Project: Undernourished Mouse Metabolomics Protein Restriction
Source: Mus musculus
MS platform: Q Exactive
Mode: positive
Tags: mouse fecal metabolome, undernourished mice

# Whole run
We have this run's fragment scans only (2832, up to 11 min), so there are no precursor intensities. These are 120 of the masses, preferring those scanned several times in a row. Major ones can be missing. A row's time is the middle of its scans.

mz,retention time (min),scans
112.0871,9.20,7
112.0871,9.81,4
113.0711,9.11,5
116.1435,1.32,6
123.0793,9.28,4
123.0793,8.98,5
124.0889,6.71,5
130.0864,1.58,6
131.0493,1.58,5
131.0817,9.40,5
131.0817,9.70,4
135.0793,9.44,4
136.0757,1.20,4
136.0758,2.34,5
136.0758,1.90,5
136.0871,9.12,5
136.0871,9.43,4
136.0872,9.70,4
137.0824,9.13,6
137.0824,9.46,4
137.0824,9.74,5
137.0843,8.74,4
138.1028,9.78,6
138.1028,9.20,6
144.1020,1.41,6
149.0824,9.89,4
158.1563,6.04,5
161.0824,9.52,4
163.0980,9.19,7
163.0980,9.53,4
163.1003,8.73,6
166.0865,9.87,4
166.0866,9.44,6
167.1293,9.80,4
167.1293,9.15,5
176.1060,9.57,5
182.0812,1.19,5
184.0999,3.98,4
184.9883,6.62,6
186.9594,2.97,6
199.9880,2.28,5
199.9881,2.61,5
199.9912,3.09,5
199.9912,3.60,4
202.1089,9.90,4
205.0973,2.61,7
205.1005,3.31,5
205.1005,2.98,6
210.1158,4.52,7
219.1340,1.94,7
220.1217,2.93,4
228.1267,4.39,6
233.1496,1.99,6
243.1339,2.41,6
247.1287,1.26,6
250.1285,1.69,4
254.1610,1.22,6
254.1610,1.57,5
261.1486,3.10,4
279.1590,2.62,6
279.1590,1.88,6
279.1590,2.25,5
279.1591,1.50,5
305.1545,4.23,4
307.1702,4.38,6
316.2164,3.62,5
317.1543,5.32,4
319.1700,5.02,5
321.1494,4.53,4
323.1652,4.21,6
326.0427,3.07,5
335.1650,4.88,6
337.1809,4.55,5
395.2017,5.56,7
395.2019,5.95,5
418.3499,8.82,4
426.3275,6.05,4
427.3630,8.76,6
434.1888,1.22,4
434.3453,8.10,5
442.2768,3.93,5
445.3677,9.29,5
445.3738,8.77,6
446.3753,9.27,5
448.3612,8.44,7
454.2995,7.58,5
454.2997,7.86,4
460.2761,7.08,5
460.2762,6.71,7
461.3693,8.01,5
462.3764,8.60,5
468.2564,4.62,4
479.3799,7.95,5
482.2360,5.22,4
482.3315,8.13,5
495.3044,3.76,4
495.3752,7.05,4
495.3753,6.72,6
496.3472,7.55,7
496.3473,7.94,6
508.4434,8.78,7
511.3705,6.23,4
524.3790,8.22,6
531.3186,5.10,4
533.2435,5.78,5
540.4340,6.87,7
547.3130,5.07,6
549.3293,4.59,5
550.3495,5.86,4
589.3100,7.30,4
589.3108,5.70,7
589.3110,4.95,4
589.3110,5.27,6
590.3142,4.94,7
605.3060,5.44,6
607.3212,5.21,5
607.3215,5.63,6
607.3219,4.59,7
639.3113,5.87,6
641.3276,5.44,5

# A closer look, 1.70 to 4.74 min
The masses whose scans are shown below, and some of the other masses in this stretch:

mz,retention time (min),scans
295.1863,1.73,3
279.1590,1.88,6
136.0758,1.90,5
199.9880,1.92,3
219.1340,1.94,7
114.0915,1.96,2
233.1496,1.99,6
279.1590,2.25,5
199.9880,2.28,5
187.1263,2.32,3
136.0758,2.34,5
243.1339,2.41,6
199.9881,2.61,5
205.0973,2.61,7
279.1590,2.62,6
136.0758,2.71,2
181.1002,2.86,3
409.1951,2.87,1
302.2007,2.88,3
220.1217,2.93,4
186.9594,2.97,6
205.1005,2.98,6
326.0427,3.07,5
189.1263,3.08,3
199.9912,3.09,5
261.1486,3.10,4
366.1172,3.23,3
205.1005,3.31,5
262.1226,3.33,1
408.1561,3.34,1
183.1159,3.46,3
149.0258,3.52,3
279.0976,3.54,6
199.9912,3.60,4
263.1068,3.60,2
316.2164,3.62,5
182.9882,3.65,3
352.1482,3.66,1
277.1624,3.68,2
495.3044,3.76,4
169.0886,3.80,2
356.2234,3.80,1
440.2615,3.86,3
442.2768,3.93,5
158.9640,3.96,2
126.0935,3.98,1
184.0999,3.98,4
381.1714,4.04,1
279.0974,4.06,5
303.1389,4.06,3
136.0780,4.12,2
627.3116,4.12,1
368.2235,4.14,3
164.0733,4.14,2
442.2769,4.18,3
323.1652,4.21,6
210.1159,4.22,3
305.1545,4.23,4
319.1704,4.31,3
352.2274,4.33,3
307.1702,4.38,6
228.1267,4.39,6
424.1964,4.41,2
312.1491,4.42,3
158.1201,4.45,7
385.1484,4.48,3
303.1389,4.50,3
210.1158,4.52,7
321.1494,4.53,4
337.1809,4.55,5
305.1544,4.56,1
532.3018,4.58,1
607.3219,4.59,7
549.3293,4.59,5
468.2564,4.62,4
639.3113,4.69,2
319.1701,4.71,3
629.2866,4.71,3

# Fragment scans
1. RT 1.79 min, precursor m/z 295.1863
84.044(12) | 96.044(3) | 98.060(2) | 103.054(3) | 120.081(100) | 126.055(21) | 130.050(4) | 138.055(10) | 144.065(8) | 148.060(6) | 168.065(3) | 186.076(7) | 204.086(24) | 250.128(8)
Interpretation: Formula candidates: C12H27N2O6+ 0.13. Small ions: 84.044 C4H6NO+.

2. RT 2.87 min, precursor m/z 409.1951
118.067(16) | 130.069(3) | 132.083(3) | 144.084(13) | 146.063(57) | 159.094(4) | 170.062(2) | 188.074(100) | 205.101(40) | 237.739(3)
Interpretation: Formula candidates: C24H29N2O2S+ 0.34.

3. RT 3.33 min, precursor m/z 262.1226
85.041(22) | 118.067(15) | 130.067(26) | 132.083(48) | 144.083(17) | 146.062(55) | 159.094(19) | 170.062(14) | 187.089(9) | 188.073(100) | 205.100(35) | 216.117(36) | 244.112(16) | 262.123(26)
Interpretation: Mass differences fit H2O to 244.112, CH2O2 to 216.117.

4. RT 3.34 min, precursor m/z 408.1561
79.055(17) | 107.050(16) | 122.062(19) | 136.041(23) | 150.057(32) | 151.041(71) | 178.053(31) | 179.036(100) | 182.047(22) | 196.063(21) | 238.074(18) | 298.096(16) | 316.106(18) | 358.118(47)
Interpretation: Unassigned.

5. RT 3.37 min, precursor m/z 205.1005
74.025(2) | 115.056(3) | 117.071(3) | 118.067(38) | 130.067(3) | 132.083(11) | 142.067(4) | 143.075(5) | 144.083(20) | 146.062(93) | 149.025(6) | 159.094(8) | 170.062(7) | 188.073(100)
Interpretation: Tentative composition C16H13+. May be an in-source fragment. Much of the strong signal is not assigned to this ion.

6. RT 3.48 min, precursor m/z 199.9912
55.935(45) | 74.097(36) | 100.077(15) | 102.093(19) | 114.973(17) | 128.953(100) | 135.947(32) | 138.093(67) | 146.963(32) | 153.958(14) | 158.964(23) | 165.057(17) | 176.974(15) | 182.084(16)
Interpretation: Reads as inorganic or metal-containing ion. Estimated probability 0.80.

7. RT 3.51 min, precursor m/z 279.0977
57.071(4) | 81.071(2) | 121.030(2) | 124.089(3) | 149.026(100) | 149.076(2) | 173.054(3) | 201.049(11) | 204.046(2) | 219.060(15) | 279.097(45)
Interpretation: Tentative composition C13H15N2O5+. The call may need more than this one scan. Estimated probability 0.75.

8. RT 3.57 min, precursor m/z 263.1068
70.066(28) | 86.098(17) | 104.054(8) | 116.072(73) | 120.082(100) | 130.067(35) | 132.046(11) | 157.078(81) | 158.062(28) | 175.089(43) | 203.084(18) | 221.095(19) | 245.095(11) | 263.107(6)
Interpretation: Mass differences fit H2O to 245.095, C2H2O to 221.095.

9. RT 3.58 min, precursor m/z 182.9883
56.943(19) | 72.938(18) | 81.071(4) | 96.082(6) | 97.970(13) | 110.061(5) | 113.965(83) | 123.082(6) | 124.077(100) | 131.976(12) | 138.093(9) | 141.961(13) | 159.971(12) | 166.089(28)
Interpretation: Reads as inorganic or metal-containing ion. A better scan would help confirm this. Estimated probability 0.78.

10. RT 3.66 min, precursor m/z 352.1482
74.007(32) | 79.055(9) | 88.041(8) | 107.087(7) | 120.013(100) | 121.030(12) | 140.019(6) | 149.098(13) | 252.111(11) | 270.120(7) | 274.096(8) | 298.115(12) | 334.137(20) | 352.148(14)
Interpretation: Tentative composition C17H20F2N3O3+. A better scan would help confirm this. Estimated probability 0.53.
Peaks:
m/z 79.055 C3H8FO+
m/z 107.087 C5H12FO+
m/z 121.030 C4H6FO3+
m/z 298.115 C17H14F2N3+ (loss of 3 H2O)
m/z 352.148 precursor

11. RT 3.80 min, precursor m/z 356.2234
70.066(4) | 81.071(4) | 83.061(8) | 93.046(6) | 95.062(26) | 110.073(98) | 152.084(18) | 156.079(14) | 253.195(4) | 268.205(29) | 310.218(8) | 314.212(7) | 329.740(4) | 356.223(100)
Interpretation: Formula candidates: C22H30NO3+ 0.40.

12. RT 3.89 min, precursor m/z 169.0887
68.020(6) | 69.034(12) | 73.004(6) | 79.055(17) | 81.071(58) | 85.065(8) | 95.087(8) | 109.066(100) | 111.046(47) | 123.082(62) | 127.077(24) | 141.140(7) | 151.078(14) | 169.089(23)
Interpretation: Mass differences fit H2O to 151.078, C2H2O to 127.077, CH2O2 to 123.082, C2H4O2 to 109.066.

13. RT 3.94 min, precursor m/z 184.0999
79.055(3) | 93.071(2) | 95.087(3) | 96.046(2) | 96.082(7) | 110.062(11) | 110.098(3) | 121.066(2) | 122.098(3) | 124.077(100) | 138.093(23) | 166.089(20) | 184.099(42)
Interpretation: Mass differences fit H2O to 166.089, CH2O2 to 138.093, C2H4O2 to 124.077.

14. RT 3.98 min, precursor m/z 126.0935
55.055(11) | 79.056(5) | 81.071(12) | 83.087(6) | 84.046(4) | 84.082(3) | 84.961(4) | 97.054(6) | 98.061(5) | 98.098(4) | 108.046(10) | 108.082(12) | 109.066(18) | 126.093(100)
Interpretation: Mass differences fit NH3 to 109.066, H2O to 108.082, HNCO to 83.087, CH3NO to 81.071.

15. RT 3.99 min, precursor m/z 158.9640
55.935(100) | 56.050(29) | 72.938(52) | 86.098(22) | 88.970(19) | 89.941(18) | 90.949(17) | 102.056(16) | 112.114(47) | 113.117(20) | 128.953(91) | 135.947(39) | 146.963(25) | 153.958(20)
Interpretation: Reads as salt cluster ion. Estimated probability 0.80.

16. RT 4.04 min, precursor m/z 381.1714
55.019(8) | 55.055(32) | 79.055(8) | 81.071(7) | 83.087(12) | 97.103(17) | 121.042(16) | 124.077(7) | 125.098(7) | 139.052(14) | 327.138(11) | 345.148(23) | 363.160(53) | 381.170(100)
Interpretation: Mass differences fit H2O to 363.160, 3 H2O to 327.138.

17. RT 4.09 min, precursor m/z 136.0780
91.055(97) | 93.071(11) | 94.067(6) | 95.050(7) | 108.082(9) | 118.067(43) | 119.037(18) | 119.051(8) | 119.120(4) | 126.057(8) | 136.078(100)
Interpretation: Mass differences fit H2O to 118.067, HNCO to 93.071, CH3NO to 91.055.

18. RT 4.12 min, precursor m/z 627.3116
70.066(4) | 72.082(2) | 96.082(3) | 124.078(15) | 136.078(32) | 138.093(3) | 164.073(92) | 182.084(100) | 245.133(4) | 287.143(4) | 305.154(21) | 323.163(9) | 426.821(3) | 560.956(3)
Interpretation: The ion is C29H44N6NaO8+. Another ion of the same compound would help confirm this. Much of the strong signal is not assigned to this ion.

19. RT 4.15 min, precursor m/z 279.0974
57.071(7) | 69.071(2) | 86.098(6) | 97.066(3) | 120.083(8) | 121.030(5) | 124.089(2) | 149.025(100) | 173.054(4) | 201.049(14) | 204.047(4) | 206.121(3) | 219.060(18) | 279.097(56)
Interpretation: Tentative composition C13H15N2O5+. The call may need more than this one scan. Estimated probability 0.60.

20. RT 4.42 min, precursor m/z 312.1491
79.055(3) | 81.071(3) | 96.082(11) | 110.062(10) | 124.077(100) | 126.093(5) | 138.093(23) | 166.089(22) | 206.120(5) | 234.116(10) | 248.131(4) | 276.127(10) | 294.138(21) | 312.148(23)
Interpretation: Mass differences fit H2O to 294.138, 2 H2O to 276.127.

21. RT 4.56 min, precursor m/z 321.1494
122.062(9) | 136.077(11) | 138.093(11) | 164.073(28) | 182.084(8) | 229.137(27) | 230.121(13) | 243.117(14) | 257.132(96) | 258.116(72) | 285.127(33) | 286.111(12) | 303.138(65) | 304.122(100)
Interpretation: Mass differences fit NH3 to 304.122, H2O to 303.138, H2O + NH3 to 286.111, 2 H2O to 285.127.

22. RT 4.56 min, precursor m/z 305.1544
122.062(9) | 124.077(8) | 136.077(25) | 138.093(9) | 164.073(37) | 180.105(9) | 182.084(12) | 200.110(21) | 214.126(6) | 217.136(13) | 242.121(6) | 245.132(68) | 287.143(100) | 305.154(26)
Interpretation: Tentative composition C13H25N2O4S+. A better scan would help confirm this. Estimated probability 0.55.
Structure candidates for C13H24N2O4S [M+H]+, most likely first:
N-acetyl-methionyl-leucine, CSCCC(NC(C)=O)C(=O)NC(CC(C)C)C(=O)O: 0.23
N-acetyl-methionyl-isoleucine, CCC(C)C(NC(=O)C(CCSC)NC(C)=O)C(=O)O: 0.05
something else: 0.72
Peaks:
m/z 180.105 C7H18NO2S+
m/z 182.084 C6H16NO3S+
m/z 200.110 C10H18NOS+
m/z 214.126 C11H20NOS+ (loss of C2H5NO3)
m/z 217.136 C10H21N2OS+ (loss of C3H4O3)
m/z 242.121 C12H20NO2S+ (loss of CH5NO2)
m/z 245.132 C11H21N2O2S+ (loss of C2H4O2)
m/z 287.143 C13H23N2O3S+ (loss of H2O)
m/z 305.154 precursor

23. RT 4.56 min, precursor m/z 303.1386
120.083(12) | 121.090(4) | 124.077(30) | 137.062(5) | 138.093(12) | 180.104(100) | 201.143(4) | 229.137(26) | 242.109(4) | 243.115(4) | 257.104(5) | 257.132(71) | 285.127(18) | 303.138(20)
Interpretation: Mass differences fit H2O to 285.127, CH2O2 to 257.132.

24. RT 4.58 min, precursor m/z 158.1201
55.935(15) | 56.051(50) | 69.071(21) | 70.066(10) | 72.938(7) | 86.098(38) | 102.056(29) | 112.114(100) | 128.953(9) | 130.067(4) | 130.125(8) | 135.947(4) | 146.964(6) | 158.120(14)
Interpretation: Mass differences fit CH2O2 to 112.114, C4H8 to 102.056.

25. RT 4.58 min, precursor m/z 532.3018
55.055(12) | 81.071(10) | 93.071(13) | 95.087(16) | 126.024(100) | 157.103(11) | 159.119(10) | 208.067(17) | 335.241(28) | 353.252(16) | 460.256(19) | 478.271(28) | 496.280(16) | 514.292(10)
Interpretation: Mass differences fit 2 H2O to 496.280, 3 H2O to 478.271.

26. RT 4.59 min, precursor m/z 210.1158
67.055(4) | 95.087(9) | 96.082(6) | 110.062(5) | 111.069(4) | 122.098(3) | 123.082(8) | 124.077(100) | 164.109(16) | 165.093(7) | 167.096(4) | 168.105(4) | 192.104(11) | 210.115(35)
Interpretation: Mass differences fit H2O to 192.104, CH2O2 to 164.109.

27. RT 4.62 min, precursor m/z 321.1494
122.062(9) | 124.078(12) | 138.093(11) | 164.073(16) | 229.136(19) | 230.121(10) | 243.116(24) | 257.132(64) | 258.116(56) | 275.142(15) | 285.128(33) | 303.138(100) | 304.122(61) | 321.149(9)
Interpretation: Mass differences fit NH3 to 304.122, H2O to 303.138, 2 H2O to 285.128.

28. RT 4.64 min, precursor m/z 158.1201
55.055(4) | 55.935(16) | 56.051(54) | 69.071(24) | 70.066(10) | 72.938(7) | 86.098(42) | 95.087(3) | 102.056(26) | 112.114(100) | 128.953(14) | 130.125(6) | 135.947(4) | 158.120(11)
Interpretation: Mass differences fit CH2O2 to 112.114, C4H8 to 102.056.

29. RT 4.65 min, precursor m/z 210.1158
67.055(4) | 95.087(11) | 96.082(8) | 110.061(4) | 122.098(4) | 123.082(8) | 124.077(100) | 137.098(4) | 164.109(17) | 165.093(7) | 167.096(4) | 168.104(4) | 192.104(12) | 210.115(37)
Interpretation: Mass differences fit H2O to 192.104, CH2O2 to 164.109.

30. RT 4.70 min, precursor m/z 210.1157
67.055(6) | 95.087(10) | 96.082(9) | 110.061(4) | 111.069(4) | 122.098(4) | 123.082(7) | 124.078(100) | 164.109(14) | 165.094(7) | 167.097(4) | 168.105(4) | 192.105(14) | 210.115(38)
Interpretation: Mass differences fit H2O to 192.105, CH2O2 to 164.109.

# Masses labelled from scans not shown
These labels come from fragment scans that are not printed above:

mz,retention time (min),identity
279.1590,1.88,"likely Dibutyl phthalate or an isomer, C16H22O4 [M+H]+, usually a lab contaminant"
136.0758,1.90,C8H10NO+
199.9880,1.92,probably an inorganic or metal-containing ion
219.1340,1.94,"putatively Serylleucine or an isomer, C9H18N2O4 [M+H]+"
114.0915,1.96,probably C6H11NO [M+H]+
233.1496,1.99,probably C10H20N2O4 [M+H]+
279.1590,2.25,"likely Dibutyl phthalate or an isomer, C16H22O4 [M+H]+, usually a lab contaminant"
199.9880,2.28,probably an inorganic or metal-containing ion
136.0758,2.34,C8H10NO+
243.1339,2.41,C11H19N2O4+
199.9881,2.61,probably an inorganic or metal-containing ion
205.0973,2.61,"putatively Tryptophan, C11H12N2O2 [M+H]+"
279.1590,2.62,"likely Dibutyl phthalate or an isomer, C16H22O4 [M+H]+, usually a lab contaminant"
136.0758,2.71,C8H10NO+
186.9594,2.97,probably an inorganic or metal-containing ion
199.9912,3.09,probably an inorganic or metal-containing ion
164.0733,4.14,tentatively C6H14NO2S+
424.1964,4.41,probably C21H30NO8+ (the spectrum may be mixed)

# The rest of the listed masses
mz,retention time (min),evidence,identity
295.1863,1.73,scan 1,not assigned
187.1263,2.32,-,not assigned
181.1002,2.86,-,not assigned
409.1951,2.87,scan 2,not assigned
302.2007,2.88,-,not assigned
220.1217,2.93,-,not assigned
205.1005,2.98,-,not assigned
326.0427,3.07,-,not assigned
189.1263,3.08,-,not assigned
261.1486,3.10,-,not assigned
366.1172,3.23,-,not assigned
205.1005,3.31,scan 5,tentatively C16H13+ (the spectrum may be mixed)
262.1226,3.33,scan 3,not assigned
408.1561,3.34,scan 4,not assigned
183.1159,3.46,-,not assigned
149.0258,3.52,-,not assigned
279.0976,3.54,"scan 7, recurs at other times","tentatively C13H15N2O5+ (perhaps background, or a peak's tail)"
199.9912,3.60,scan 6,probably an inorganic or metal-containing ion
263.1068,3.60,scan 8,not assigned
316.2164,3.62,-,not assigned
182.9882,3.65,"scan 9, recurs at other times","probably an inorganic or metal-containing ion (perhaps background, or a peak's tail)"
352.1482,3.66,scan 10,tentatively C17H20F2N3O3+
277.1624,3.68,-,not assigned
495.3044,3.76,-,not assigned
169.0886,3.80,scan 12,not assigned
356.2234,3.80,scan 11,not assigned
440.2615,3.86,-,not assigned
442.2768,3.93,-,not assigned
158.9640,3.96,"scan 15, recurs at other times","probably a salt cluster ion (perhaps background, or a peak's tail)"
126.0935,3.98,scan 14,not assigned
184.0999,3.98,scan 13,not assigned
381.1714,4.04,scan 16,not assigned
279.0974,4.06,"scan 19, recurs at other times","tentatively C13H15N2O5+ (perhaps background, or a peak's tail)"
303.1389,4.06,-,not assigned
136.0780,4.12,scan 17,not assigned
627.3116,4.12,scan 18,probably C29H44N6NaO8+ (the spectrum may be mixed)
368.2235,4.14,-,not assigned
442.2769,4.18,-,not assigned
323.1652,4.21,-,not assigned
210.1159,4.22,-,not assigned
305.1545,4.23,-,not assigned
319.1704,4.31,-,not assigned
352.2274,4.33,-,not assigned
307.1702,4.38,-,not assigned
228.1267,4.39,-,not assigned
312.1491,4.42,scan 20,not assigned
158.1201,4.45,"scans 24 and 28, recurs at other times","not assigned (perhaps background, or a peak's tail)"
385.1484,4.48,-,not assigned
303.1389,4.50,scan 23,not assigned
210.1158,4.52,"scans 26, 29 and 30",not assigned
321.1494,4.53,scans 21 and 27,not assigned
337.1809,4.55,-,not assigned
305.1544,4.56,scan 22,tentatively C13H25N2O4S+
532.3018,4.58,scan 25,not assigned
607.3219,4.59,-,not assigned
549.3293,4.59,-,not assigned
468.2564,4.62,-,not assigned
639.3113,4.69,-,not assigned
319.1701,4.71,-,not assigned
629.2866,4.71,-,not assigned